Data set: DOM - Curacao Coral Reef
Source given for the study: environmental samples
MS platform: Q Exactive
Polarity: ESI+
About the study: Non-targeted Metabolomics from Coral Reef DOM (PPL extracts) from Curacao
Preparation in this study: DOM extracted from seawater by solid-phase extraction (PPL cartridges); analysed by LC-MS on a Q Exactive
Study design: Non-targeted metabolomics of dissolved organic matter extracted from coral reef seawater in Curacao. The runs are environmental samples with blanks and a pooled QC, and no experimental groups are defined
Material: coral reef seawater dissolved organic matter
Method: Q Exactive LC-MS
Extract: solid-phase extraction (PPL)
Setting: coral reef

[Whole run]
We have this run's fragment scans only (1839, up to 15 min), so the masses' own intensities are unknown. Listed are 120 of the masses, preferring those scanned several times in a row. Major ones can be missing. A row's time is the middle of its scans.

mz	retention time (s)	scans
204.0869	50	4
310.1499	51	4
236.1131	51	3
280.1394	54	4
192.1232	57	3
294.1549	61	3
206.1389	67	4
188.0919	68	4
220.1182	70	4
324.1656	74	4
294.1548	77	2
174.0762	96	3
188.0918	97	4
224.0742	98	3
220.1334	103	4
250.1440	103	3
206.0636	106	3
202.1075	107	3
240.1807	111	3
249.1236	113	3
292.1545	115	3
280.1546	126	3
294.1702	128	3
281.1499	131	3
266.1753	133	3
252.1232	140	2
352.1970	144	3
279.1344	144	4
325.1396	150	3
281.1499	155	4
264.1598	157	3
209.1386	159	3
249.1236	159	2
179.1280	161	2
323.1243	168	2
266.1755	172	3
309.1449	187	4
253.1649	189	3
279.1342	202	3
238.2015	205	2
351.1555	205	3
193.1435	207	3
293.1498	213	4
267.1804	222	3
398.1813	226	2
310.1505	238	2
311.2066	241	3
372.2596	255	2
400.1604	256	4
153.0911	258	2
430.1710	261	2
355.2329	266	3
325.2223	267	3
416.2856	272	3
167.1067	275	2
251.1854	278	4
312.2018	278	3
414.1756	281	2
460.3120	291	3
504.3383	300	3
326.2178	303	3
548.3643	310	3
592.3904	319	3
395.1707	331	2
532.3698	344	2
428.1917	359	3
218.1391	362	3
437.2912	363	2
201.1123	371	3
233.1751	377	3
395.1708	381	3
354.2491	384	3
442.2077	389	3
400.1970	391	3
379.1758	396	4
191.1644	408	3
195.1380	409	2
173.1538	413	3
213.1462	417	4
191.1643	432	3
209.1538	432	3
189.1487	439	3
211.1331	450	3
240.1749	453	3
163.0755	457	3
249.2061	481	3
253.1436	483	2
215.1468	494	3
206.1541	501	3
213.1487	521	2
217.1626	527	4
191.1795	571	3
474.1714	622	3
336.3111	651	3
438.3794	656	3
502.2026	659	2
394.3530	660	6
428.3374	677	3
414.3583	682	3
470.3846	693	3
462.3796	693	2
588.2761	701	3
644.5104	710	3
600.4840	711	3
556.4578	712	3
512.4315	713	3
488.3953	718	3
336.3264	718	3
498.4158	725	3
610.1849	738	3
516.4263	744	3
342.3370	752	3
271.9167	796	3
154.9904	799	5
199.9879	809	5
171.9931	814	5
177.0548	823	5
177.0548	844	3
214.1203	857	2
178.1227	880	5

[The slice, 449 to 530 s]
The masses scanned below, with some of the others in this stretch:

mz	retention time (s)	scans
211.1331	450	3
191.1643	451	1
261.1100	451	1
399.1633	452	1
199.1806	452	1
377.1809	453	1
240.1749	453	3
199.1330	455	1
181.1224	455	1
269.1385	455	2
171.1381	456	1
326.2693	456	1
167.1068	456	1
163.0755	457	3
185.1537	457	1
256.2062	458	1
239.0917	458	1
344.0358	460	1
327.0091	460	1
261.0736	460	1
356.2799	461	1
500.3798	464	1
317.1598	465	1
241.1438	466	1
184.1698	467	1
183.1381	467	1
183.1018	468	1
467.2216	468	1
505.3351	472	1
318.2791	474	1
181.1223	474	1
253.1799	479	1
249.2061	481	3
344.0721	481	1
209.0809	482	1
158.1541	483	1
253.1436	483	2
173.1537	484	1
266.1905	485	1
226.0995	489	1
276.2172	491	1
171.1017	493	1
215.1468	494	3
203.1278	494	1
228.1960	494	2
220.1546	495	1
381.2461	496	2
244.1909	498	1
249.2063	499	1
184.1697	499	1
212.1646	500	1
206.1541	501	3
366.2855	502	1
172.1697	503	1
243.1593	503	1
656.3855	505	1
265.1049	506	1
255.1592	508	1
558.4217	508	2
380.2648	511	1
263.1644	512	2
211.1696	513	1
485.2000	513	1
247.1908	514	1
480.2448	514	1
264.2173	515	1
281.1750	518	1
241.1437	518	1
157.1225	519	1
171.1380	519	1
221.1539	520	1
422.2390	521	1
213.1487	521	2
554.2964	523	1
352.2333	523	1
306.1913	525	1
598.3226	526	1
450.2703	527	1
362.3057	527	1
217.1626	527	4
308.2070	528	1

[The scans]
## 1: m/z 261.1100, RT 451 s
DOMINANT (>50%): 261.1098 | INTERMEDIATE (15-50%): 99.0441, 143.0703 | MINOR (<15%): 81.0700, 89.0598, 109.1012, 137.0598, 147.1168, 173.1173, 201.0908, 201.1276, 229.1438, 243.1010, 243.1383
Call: Ion formula C13H18NaO4+; adduct and structure open. This ion alone may not settle the call.

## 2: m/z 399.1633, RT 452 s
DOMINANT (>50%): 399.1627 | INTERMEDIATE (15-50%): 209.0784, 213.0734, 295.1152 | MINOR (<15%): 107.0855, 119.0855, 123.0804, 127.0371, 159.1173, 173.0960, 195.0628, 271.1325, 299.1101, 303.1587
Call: Assigned product ions: 295.1152 C13H20NaO6+, 209.0784 C9H14NaO4+. C17H28NaO9+; most likely C17H28O9 as [M+Na]+. No structure assigned.
Structure candidates for C17H28O9 [M+Na]+, most likely first: COC(=O)CC(C)OC(=O)CC(C)OC(=O)CC(C)OC(=O)CC(C)O (in silico): 20%; not listed: 80%

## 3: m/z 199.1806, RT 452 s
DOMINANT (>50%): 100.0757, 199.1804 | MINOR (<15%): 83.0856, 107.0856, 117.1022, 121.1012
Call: C11H23N2O+; most likely C11H22N2O as [M+H]+. No structure assigned.

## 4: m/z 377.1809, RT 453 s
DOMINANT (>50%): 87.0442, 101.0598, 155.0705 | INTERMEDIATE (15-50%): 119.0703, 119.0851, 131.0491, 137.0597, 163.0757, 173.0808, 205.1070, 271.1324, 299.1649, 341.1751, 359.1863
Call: Elutes with scan 2, and together they fit one molecule, C17H28O9, as [M+Na]+ there and [M+H]+ here. That would make the ion C17H29O9+.

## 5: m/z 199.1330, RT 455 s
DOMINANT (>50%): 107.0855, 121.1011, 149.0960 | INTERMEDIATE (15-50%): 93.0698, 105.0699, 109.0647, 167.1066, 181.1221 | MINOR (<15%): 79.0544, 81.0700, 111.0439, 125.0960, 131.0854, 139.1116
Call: Fragment formulas: 149.0960 C10H13O+, 121.1011 C9H13+, 109.0647 C7H9O+, 107.0855 C8H11+. C11H19O3+; most likely C11H18O3 as [M+H]+. No structure assigned.

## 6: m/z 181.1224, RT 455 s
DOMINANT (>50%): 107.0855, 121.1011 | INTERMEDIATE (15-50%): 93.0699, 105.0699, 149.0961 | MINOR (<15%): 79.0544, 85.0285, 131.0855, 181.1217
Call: Comes out with scan 5, and the two masses fit one molecule, C11H18O3, as [M+H]+ there and [M+H-H2O]+ here. The ion is then C11H17O2+.

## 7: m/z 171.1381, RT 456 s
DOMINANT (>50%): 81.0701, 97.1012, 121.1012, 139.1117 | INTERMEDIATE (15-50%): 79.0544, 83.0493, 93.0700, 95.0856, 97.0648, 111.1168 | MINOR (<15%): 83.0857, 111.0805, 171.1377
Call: Fragment formulas: 139.1117 C9H15O+, 121.1012 C9H13+, 81.0701 C6H9+. A weak lead: FA 9:1 methyl ester, C10H18O2, [M+H]+.

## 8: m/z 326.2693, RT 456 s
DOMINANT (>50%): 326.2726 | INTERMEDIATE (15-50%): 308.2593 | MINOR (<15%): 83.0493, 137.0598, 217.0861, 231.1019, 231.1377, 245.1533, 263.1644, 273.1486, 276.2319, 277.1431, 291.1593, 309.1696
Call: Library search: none. No formula scored well. Neutral losses: H2O to 308.2593. Small ions: 83.0493 C5H7O+.

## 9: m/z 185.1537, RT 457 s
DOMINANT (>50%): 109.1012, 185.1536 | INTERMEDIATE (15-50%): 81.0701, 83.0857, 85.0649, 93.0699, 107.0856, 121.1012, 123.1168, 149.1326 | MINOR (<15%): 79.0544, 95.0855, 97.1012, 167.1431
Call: Fragment formulas: 149.1326 C11H17+, 109.1012 C8H13+. C11H21O2+; most likely C11H20O2 as [M+H]+. No structure assigned.

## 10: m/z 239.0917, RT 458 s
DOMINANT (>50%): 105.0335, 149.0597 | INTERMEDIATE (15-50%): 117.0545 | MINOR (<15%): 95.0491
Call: Fragments: 149.0597 C9H9O2+, 117.0545 C5H9O3+, 105.0335 C7H5O+, 95.0491 C6H7O+. C12H15O5+; most likely C12H14O5 as [M+H]+. No structure assigned.

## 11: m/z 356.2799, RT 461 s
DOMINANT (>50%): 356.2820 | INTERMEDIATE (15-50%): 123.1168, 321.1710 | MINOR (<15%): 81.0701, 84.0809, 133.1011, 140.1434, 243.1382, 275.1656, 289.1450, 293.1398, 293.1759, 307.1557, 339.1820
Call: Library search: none. No formula scored well. Small ions: 140.1434 C9H18N+, 133.1011 C10H13+, 123.1168 C9H15+, 84.0809 C5H10N+, 81.0701 C6H9+.

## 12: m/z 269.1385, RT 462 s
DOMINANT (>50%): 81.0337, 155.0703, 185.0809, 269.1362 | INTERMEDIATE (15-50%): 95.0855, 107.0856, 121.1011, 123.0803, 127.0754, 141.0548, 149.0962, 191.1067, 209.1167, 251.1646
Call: Fragments: 191.1067 C12H15O2+, 185.0809 C9H13O4+, 155.0703 C8H11O3+, 141.0548 C7H9O3+, 127.0754 C7H11O2+, 81.0337 C5H5O+. Ion formula C14H21O5+; adduct and structure open.

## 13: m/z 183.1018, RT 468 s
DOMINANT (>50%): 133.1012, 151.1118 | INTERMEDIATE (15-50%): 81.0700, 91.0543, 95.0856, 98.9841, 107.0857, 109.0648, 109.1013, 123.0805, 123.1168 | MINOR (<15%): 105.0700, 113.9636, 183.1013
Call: Peaks explained: 123.0805 C8H11O+, 91.0543 C7H7+. Ion formula C10H15O3+; adduct and structure open.

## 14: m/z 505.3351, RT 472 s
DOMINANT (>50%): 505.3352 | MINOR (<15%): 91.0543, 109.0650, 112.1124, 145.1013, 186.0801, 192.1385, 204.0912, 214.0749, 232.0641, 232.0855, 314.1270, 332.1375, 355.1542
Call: Ion formula C24H50NaO9+; adduct and structure open. This ion alone may not settle the call.

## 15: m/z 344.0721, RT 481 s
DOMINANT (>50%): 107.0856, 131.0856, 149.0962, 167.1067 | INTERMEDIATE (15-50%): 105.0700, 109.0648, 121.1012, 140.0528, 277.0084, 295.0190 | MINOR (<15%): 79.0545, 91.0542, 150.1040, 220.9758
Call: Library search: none. Formula candidates: C8H20NNaO10P+ 0.14. Small ions: 131.0856 C10H11+, 121.1012 C9H13+, 109.0648 C7H9O+, 107.0856 C8H11+, 105.0700 C8H9+.

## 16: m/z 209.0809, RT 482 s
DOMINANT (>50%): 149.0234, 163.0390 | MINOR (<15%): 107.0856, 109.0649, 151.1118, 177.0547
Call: Fragment formulas: 163.0390 C9H7O3+, 149.0234 C8H5O3+. [M+H]+ of C11H12O4; best candidate, uncertain: 2-O-ethyl 1-O-methyl benzene-1,2-dicarboxylate, CCOC(=O)c1ccccc1C(=O)OC.
Structure candidates for C11H12O4 [M+H]+, most likely first: 2-O-ethyl 1-O-methyl benzene-1,2-dicarboxylate, CCOC(=O)c1ccccc1C(=O)OC: 66%; CCOC1C(=C=O)C=CC=C1C(=O)OC: 4%; not listed: 30%

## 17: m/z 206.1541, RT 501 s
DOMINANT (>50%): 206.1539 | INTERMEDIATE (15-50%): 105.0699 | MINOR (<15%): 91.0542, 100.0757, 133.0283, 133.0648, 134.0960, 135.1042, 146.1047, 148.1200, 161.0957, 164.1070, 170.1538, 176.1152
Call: C13H20NO+; most likely C13H19NO as [M+H]+. No structure assigned. A better scan would help confirm this.
Structure candidates for C13H19NO [M+H]+, most likely first: Amfepramone, CCN(CC)C(C)C(=O)c1ccccc1: 29%; not listed: 71%

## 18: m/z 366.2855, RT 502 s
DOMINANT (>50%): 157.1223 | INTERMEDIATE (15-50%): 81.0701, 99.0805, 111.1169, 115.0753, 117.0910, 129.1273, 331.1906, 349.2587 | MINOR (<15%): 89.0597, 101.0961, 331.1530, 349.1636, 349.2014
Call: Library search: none. Formula candidates: C18H40NO6+ 0.84. If right, neutral C18H36O6, [M+NH4]+. If C18H40NO6+: fragments: 157.1223 C9H17O2+, 115.0753 C6H11O2+, 99.0805 C6H11O+. Neutral losses: NH3 to 349.2587.

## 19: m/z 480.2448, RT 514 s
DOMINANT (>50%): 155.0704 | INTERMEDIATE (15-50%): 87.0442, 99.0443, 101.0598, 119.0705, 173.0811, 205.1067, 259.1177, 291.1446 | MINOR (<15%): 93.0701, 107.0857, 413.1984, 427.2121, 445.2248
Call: Peaks explained: 155.0704 C8H11O3+, 87.0442 C4H7O2+. C21H38NO11+; most likely C21H34O11 as [M+NH4]+. No structure assigned.

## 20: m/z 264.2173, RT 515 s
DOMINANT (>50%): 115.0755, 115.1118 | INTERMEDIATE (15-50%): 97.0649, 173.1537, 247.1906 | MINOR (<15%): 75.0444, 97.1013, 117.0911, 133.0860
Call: Fragment formulas: 247.1906 C13H27O4+, 115.1118 C7H15O+, 115.0755 C6H11O2+, 97.0649 C6H9O+. C13H30NO4+; most likely C13H26O4 as [M+NH4]+. No structure assigned.

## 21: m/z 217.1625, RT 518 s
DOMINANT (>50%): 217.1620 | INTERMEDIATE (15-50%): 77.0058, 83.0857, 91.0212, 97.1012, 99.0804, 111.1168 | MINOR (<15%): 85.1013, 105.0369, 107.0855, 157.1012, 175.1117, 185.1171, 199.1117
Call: C12H25OS+; most likely C12H24OS as [M+H]+. No structure assigned. A better scan would help confirm this.

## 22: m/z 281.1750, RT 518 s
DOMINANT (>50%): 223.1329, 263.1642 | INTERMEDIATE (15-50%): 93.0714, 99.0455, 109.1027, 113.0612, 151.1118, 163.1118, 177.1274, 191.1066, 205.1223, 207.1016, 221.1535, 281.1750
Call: Assigned product ions: 263.1642 C16H23O3+, 223.1329 C13H19O3+, 221.1535 C14H21O2+, 207.1016 C12H15O3+, 205.1223 C13H17O2+, 163.1118 C11H15O+. C16H25O4+; most likely C16H24O4 as [M+H]+. No structure assigned.

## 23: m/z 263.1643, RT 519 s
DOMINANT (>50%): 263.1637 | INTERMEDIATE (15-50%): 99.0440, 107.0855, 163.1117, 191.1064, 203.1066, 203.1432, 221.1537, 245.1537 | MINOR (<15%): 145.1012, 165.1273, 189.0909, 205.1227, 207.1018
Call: Assigned ions: 245.1537 C16H21O2+, 221.1537 C14H21O2+, 203.1432 C14H19O+, 191.1064 C12H15O2+, 163.1117 C11H15O+, 99.0440 C5H7O2+. Ion formula C16H23O3+; adduct and structure open.

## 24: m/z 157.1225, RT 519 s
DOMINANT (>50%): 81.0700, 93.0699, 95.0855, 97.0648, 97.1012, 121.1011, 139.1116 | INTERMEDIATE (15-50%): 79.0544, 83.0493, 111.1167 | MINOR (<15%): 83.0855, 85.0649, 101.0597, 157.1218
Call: C9H17O2+; most likely C9H16O2 as [M+H]+. No structure assigned.
Structure candidates for C9H16O2 [M+H]+, most likely first: 3-Methyl-4-octanolide, CCCCC1OC(=O)CC1C: 18%; 4,4-dimethyl-5-propan-2-yloxolan-2-one, CC(C)C1OC(=O)CC1(C)C: 6%; 4-butyl-4-methyloxolan-2-one, CCCCC1(C)COC(=O)C1: 5%; not listed: 71%

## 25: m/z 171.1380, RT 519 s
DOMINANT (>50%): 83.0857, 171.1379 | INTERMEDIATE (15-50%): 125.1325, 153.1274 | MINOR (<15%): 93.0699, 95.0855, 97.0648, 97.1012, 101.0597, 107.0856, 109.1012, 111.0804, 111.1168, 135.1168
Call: Fragment formulas: 125.1325 C9H17+, 83.0857 C6H11+. C10H19O2+; most likely C10H18O2 as [M+H]+. No structure assigned.

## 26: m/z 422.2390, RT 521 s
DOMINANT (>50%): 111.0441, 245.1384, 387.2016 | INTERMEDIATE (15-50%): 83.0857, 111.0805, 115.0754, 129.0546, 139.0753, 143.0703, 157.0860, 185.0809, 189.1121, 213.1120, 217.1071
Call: Assigned product ions: 387.2016 C19H31O8+, 245.1384 C12H21O5+. C19H36NO9+; most likely C19H32O9 as [M+NH4]+. No structure assigned.

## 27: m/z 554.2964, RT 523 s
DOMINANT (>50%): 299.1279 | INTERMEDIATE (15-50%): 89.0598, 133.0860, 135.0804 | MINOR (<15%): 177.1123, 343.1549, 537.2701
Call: Assigned product ions: 537.2701 C28H41O10+, 299.1279 C18H19O4+, 177.1123 C8H17O4+, 135.0804 C9H11O+, 133.0860 C6H13O3+, 89.0598 C4H9O2+. Formula only (level 4): C28H40O10, [M+NH4]+.

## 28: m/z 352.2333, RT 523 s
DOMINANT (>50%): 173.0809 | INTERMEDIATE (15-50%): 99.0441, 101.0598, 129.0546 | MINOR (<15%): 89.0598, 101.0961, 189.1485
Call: Fragment formulas: 173.0809 C8H13O4+, 129.0546 C6H9O3+. C16H34NO7+; most likely C16H30O7 as [M+NH4]+. No structure assigned.
Structure candidates for C16H30O7 [M+NH4]+, most likely first: CCCCOCCOCCOCCOC(=O)CCCC(=O)OC (in silico): 18%; not listed: 82%

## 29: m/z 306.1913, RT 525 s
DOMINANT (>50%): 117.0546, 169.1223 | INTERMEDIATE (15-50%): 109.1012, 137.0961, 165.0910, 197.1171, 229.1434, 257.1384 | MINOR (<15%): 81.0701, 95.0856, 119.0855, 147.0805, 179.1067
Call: Assigned product ions: 169.1223 C10H17O2+, 117.0546 C5H9O3+. Ion formula C14H28NO6+; adduct and structure open.

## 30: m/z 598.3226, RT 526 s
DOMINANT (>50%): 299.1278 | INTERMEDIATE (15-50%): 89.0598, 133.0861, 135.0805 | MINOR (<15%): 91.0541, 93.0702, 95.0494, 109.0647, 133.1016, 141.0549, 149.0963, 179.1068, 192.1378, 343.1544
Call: Fragment formulas: 299.1278 C18H19O4+, 89.0598 C4H9O2+. Tentative composition C30H48NO11+.

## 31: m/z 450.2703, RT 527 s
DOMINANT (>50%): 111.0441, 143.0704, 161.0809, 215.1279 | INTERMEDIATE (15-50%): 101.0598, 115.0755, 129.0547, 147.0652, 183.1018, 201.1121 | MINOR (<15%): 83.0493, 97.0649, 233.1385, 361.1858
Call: Fragments: 215.1279 C11H19O4+, 161.0809 C7H13O4+, 111.0441 C6H7O2+. C21H40NO9+; most likely C21H36O9 as [M+NH4]+. No structure assigned.

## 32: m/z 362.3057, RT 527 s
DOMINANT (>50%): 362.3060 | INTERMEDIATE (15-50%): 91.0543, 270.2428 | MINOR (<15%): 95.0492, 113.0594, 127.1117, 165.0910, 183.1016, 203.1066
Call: Assigned product ions: 270.2428 C16H32NO2+, 165.0910 C10H13O2+, 113.0594 C6H9O2+, 91.0543 C7H7+. [M]+ of C23H40NO2; a weak lead is C[N+](C)(CCCCCCCCCCCCCC(=O)O)Cc1ccccc1 or something close to it.

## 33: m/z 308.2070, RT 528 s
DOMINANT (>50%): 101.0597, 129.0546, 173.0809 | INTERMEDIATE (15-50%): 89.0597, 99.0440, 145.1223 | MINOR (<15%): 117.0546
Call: Fragments: 129.0546 C6H9O3+, 101.0597 C5H9O2+. C14H30NO6+; most likely C14H26O6 as [M+NH4]+. No structure assigned.
Structure candidates for C14H26O6 [M+NH4]+, most likely first: CCCCOCCOCCOC(=O)CCCC(=O)OC (in silico): 14%; 6-[2-(2-butoxyethoxy)ethoxy]-6-oxohexanoic acid, CCCCOCCOCCOC(=O)CCCCC(=O)O: 5%; not listed: 81%

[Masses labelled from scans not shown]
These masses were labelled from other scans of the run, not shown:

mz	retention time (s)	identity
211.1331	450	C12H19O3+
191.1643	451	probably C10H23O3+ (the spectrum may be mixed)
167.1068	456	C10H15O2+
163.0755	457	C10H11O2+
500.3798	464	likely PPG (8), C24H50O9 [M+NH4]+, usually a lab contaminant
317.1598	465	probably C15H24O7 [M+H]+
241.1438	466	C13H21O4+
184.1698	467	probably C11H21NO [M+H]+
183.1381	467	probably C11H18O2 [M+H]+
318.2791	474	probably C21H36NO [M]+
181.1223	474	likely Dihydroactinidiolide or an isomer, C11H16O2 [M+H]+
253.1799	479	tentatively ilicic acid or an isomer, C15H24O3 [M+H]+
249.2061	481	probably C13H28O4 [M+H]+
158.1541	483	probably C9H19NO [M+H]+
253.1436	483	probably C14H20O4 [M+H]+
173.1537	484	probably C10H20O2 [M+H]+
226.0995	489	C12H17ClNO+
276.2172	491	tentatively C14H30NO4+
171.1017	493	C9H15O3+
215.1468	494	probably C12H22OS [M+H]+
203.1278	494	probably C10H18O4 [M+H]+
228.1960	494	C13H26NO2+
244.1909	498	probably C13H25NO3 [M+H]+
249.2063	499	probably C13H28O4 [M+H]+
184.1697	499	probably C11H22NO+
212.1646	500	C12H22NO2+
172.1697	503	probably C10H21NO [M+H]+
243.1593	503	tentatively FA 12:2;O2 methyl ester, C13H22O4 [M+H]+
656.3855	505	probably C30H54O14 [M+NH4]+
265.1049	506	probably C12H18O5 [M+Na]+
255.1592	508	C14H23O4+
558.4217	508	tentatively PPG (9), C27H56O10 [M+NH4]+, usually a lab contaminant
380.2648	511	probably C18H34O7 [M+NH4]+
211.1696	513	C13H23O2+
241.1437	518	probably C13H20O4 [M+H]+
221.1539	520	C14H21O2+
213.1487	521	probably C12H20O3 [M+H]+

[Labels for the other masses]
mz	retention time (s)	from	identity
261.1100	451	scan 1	probably C13H18NaO4+
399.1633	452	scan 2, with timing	probably [M+Na]+ of the molecule that gives 377.1809 (C17H28O9)
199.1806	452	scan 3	probably C11H22N2O [M+H]+
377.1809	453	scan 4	probably C17H28O9 [M+H]+
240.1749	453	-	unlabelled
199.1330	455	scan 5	probably C11H18O3 [M+H]+
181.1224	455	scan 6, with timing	probably [M+H-H2O]+ of the molecule that gives 199.1330 (C11H18O3)
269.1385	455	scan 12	C14H21O5+
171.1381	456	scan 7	tentatively FA 9:1 methyl ester, C10H18O2 [M+H]+
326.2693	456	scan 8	unlabelled
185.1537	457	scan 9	probably C11H20O2 [M+H]+
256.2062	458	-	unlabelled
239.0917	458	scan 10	probably C12H14O5 [M+H]+
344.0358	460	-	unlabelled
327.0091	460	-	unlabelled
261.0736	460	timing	probably [M+Na]+ of the molecule that gives 239.0917 (C12H14O5)
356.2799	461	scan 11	unlabelled
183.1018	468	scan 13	C10H15O3+
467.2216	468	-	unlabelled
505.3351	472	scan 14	probably C24H50NaO9+
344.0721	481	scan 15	unlabelled
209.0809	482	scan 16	tentatively 2-O-ethyl 1-O-methyl benzene-1,2-dicarboxylate, C11H12O4 [M+H]+, usually a lab contaminant
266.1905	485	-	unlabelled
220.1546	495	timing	probably [M+NH4]+ of the molecule that gives 203.1278 (C10H18O4)
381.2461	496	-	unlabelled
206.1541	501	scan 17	probably C13H19NO [M+H]+
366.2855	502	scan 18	unlabelled
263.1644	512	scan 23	C16H23O3+
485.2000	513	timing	probably [M+Na]+ of the molecule that gives 480.2448 (C21H34O11)
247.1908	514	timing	probably [M+H]+ of the molecule that gives 264.2173 (C13H26O4)
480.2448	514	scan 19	probably C21H34O11 [M+NH4]+
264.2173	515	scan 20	probably C13H26O4 [M+NH4]+
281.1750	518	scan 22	probably C16H24O4 [M+H]+
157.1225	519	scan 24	probably C9H16O2 [M+H]+
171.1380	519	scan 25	probably C10H18O2 [M+H]+
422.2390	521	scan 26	probably C19H32O9 [M+NH4]+
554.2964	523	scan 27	probably C28H40O10 [M+NH4]+
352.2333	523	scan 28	probably C16H30O7 [M+NH4]+
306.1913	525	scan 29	C14H28NO6+
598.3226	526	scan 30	tentatively C30H48NO11+
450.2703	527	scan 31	probably C21H36O9 [M+NH4]+
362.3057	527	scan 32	tentatively C[N+](C)(CCCCCCCCCCCCCC(=O)O)Cc1ccccc1 or an isomer, C23H40NO2 [M]+
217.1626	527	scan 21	probably C12H24OS [M+H]+
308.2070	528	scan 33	probably C14H26O6 [M+NH4]+

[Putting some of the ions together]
- At 453 s, 2 masses probably come from one molecule, C17H28O9: 377.1809 [M+H]+ and 399.1633 [M+Na]+.
- At 455 s, 2 masses probably come from one molecule, C11H18O3: 199.1330 [M+H]+ and 181.1224 [M+H-H2O]+.
- At 458 s, 2 masses probably come from one molecule, C12H14O5: 239.0917 [M+H]+ and 261.0736 [M+Na]+.
- At 494 s, 2 masses probably come from one molecule, C10H18O4: 203.1278 [M+H]+ and 220.1546 [M+NH4]+.
- At 514 s, 2 masses probably come from one molecule, C21H34O11: 480.2448 [M+NH4]+ and 485.2000 [M+Na]+.
- At 515 s, 2 masses probably come from one molecule, C13H26O4: 264.2173 [M+NH4]+ and 247.1908 [M+H]+.